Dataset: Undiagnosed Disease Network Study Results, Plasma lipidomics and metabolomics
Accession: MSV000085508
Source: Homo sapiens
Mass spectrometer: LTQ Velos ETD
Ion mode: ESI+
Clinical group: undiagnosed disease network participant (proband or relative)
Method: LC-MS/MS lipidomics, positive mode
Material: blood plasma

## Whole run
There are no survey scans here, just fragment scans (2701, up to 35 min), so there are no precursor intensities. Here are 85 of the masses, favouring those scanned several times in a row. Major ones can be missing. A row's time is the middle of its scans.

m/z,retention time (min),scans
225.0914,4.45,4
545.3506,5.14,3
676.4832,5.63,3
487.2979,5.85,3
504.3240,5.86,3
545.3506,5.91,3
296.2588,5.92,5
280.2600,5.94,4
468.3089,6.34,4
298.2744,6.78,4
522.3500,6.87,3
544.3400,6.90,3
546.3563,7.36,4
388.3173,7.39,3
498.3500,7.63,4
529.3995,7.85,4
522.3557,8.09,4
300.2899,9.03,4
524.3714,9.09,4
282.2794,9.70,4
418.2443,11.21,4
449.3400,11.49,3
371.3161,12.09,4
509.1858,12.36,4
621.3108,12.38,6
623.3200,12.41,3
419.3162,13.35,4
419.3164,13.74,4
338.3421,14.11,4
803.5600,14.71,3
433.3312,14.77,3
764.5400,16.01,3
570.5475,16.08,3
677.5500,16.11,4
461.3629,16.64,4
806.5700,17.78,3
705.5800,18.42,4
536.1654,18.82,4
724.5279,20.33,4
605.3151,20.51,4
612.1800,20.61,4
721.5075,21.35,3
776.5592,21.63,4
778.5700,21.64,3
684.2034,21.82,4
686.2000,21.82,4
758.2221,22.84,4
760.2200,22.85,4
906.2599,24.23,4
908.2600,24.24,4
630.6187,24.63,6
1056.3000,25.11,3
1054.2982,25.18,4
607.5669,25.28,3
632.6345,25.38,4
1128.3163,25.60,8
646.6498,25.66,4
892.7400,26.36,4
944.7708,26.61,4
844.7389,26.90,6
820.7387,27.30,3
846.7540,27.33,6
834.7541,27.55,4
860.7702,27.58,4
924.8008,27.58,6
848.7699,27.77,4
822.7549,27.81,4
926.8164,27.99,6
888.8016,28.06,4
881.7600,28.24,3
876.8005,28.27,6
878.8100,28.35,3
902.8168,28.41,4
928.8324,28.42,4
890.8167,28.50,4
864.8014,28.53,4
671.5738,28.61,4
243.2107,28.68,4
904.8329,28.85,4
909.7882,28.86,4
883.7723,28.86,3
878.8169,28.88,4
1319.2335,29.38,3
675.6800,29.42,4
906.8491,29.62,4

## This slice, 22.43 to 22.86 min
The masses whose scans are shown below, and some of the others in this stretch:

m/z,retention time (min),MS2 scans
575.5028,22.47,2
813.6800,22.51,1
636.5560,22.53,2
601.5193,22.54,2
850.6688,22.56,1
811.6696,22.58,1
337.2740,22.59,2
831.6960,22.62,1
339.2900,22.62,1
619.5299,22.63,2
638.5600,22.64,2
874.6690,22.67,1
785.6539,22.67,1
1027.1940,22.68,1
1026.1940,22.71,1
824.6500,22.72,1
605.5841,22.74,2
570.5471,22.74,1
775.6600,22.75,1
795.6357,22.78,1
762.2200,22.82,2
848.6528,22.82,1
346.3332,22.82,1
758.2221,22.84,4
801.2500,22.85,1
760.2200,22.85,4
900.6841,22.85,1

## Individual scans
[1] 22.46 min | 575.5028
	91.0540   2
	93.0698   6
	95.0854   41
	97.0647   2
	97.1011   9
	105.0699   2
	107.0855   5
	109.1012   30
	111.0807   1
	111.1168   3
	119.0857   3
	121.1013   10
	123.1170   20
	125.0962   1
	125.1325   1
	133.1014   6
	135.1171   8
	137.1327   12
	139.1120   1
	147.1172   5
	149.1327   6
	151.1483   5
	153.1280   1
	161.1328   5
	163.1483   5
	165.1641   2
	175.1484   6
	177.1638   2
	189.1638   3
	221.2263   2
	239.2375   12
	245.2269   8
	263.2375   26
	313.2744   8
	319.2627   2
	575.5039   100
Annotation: Composition C37H67O4+; not identified further.
Annotated peaks:
91.0540: C7H7+
93.0698: C7H9+
95.0854: C7H11+
97.1011: C7H13+
105.0699: C8H9+
107.0855: C8H11+
109.1012: C8H13+
111.1168: C8H15+
119.0857: C9H11+
121.1013: C9H13+
123.1170: C9H15+
133.1014: C10H13+
135.1171: C10H15+
137.1327: C10H17+
147.1172: C11H15+
149.1327: C11H17+
151.1483: C11H19+
161.1328: C12H17+
163.1483: C12H19+
165.1641: C12H21+
175.1484: C13H19+
177.1638: C13H21+
189.1638: C14H21+
221.2263: C16H29+
239.2375: C16H31O+
245.2269: C18H29+
263.2375: C18H31O+
313.2744: C19H37O3+
319.2627: C21H35O2+
575.5039: precursor

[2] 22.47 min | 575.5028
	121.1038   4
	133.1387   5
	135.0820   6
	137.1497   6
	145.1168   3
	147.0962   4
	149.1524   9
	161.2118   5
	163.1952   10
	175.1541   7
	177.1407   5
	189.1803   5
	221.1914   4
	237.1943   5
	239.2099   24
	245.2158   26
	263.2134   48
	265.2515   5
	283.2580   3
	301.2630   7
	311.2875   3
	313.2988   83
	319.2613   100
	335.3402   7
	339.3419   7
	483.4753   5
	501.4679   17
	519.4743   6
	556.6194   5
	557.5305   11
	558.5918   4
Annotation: Composition C37H67O4+; not identified further. A better scan would help confirm this.

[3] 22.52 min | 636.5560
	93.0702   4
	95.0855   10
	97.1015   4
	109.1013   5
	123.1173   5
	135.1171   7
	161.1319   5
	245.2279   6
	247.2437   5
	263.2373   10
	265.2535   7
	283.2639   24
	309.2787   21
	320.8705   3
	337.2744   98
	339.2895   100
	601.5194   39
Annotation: Lipid: DG 18:1_18:2 (C39H70O5, [M+NH4]+).
Annotated peaks:
93.0702: C7H9+
95.0855: C7H11+
97.1015: C7H13+
109.1013: C8H13+
123.1173: C9H15+
135.1171: C10H15+
161.1319: C12H17+
263.2373: C18H31O+
265.2535: C18H33O+
283.2639: C18H35O2+
309.2787: C20H37O2+
337.2744: C21H37O3+
339.2895: C21H39O3+
601.5194: C39H69O4+ (H2O + NH3 lost)

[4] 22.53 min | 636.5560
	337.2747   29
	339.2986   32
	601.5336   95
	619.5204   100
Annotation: Best ion formula, uncertain: C39H74NO5+.

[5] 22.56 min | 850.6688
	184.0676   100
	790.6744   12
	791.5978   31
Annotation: Best ion formula, uncertain: C50H93NO7P+. A better scan would help confirm this. Much of the strong signal is not assigned to this ion.

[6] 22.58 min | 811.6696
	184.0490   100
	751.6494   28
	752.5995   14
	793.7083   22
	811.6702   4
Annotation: Likely the lipid SM 42:3;O2 (C47H91N2O6P, [M+H]+). A better scan would help confirm this.
Annotated peaks:
751.6494: C45H88N2O4P+ (C2H4O2 lost)
811.6702: precursor

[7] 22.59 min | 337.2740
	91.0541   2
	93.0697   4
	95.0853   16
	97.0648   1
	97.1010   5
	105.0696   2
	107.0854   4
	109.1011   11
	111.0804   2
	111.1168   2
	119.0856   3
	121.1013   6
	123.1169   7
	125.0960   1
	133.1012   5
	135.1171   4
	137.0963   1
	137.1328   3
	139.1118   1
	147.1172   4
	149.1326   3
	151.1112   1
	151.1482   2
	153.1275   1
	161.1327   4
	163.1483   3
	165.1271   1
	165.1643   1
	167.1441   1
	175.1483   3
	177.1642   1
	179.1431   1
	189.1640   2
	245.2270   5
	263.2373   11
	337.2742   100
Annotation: Composition C21H37O3+; not identified further.
Annotated peaks:
91.0541: C7H7+
93.0697: C7H9+
95.0853: C7H11+
97.0648: C6H9O+
97.1010: C7H13+
105.0696: C8H9+
107.0854: C8H11+
109.1011: C8H13+
111.0804: C7H11O+
111.1168: C8H15+
119.0856: C9H11+
121.1013: C9H13+
123.1169: C9H15+
125.0960: C8H13O+
133.1012: C10H13+
135.1171: C10H15+
137.0963: C9H13O+
137.1328: C10H17+
139.1118: C9H15O+
147.1172: C11H15+
149.1326: C11H17+
151.1112: C10H15O+
151.1482: C11H19+
153.1275: C10H17O+
161.1327: C12H17+
163.1483: C12H19+
165.1271: C11H17O+
165.1643: C12H21+
167.1441: C11H19O+
175.1483: C13H19+
177.1642: C13H21+
179.1431: C12H19O+
189.1640: C14H21+
245.2270: C18H29+ (C3H8O3 lost)
263.2373: C18H31O+ (C3H6O2 lost)
337.2742: precursor

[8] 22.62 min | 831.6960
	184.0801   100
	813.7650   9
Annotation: Best ion formula, uncertain: C47H96N2O7P+. This ion alone may not settle the call.

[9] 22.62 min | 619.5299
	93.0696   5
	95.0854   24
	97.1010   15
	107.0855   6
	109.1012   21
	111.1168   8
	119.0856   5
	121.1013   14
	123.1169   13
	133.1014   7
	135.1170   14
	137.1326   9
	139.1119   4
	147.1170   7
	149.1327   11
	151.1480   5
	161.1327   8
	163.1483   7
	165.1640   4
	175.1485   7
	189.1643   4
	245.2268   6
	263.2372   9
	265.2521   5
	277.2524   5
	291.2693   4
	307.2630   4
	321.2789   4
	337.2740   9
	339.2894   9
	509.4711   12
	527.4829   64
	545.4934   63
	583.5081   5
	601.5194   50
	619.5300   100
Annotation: Likely formula C39H70O5 ([M+H]+, ion C39H71O5+).
Annotated peaks:
93.0696: C7H9+
95.0854: C7H11+
97.1010: C7H13+
107.0855: C8H11+
109.1012: C8H13+
111.1168: C8H15+
119.0856: C9H11+
121.1013: C9H13+
123.1169: C9H15+
133.1014: C10H13+
135.1170: C10H15+
137.1326: C10H17+
139.1119: C9H15O+
147.1170: C11H15+
149.1327: C11H17+
151.1480: C11H19+
161.1327: C12H17+
163.1483: C12H19+
165.1640: C12H21+
175.1485: C13H19+
189.1643: C14H21+
245.2268: C18H29+
263.2372: C18H31O+
265.2521: C18H33O+
277.2524: C19H33O+
291.2693: C20H35O+
307.2630: C20H35O2+
321.2789: C21H37O2+
337.2740: C21H37O3+
339.2894: C21H39O3+
509.4711: C36H61O+
527.4829: C36H63O2+ (C3H8O3 lost)
545.4934: C36H65O3+ (C3H6O2 lost)
583.5081: C39H67O3+ (2 H2O lost)
601.5194: C39H69O4+ (H2O lost)
619.5300: precursor

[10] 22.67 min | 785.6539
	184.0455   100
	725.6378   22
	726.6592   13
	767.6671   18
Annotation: Best ion formula, uncertain: C45H90N2O6P+.

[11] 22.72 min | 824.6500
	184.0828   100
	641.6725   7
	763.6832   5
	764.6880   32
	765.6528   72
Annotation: Best ion formula, uncertain: C48H91NO7P+. A better scan would help confirm this.

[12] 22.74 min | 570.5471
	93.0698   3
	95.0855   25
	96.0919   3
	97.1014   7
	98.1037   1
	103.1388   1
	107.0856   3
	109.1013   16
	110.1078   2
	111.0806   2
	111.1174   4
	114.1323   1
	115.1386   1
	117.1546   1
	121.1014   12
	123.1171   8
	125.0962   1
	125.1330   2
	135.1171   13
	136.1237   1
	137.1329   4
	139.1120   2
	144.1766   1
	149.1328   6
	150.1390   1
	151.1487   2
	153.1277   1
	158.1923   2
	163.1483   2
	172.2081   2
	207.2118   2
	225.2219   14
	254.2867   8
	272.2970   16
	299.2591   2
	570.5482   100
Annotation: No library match. No formula scored well. Fragments with one fitting formula: 163.1483 C12H19+, 153.1277 C10H17O+, 151.1487 C11H19+, 149.1328 C11H17+, 139.1120 C9H15O+, 137.1329 C10H17+, 135.1171 C10H15+, 125.1330 C9H17+, 123.1171 C9H15+, 121.1014 C9H13+, 111.1174 C8H15+, 111.0806 C7H11O+, 109.1013 C8H13+, 107.0856 C8H11+, 97.1014 C7H13+, 95.0855 C7H11+, 93.0698 C7H9+.

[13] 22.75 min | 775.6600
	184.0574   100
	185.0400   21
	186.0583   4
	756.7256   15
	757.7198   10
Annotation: Best ion formula, uncertain: C44H90N2O6P+. What was isolated is the M+2 isotope of that ion.

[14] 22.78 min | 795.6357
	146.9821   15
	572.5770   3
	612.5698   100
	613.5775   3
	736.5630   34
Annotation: Likely formula C44H89N2O6P ([M+Na]+, ion C44H89N2NaO6P+).
Annotated peaks:
146.9821: C2H5NaO4P+
736.5630: C41H80NNaO6P+ (C3H9N lost)

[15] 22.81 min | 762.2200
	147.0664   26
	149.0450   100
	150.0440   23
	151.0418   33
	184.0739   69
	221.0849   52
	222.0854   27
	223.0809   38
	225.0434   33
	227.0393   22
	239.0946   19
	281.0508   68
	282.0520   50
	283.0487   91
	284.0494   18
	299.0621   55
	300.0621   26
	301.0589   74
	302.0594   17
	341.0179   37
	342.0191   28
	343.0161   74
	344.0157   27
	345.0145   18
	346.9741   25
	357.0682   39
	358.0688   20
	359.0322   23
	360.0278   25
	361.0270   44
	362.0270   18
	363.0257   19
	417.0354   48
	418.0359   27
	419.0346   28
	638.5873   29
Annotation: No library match. No formula scored well. Fragments with one fitting formula: 147.0664 C7H7N4+.

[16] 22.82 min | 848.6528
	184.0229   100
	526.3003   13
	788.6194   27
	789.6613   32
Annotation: Best ion formula, uncertain: C50H91NO7P+. A better scan would help confirm this.

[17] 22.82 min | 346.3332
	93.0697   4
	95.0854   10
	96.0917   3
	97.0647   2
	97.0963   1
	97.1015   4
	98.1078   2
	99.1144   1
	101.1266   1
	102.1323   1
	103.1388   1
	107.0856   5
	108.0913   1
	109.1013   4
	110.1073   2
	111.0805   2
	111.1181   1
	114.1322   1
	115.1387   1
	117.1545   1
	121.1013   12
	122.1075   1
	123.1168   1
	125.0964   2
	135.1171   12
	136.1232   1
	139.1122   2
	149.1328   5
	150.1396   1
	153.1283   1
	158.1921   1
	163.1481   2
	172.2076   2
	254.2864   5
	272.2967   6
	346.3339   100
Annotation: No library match. No formula scored well. Fragments with one fitting formula: 139.1122 C9H15O+, 135.1171 C10H15+, 125.0964 C8H13O+, 123.1168 C9H15+, 121.1013 C9H13+, 111.0805 C7H11O+, 109.1013 C8H13+, 107.0856 C8H11+, 97.1015 C7H13+, 97.0647 C6H9O+, 95.0854 C7H11+, 93.0697 C7H9+.

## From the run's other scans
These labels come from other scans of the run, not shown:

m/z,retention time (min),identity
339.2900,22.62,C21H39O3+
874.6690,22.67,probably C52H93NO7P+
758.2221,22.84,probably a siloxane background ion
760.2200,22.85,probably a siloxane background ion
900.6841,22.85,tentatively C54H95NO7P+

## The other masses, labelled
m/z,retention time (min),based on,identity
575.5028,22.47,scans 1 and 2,C37H67O4+
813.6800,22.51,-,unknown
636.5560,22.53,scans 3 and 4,"DG 18:1_18:2, C39H70O5 [M+NH4]+"
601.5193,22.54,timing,probably [M+H-H2O]+ of the molecule that gives 636.5560 (DG 18:1_18:2)
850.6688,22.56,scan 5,tentatively C50H93NO7P+ (the spectrum may be mixed)
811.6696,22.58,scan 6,"likely SM 42:3;O2, C47H91N2O6P [M+H]+"
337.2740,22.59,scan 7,C21H37O3+
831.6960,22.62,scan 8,tentatively C47H96N2O7P+
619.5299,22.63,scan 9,probably C39H70O5 [M+H]+
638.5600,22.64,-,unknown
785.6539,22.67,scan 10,tentatively C45H90N2O6P+
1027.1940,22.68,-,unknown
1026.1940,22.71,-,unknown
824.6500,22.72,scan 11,tentatively C48H91NO7P+
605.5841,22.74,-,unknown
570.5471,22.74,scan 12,unknown
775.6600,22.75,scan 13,perhaps an isotope peak of C44H90N2O6P+
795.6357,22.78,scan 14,probably C44H89N2O6P [M+Na]+
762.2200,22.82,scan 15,unknown
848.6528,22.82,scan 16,tentatively C50H91NO7P+
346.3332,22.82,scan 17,unknown
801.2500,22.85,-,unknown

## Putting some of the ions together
- At 22.53 min, 2 masses probably come from one molecule, DG 18:1_18:2 (C39H70O5): 636.5560 [M+NH4]+ and 601.5193 [M+H-H2O]+.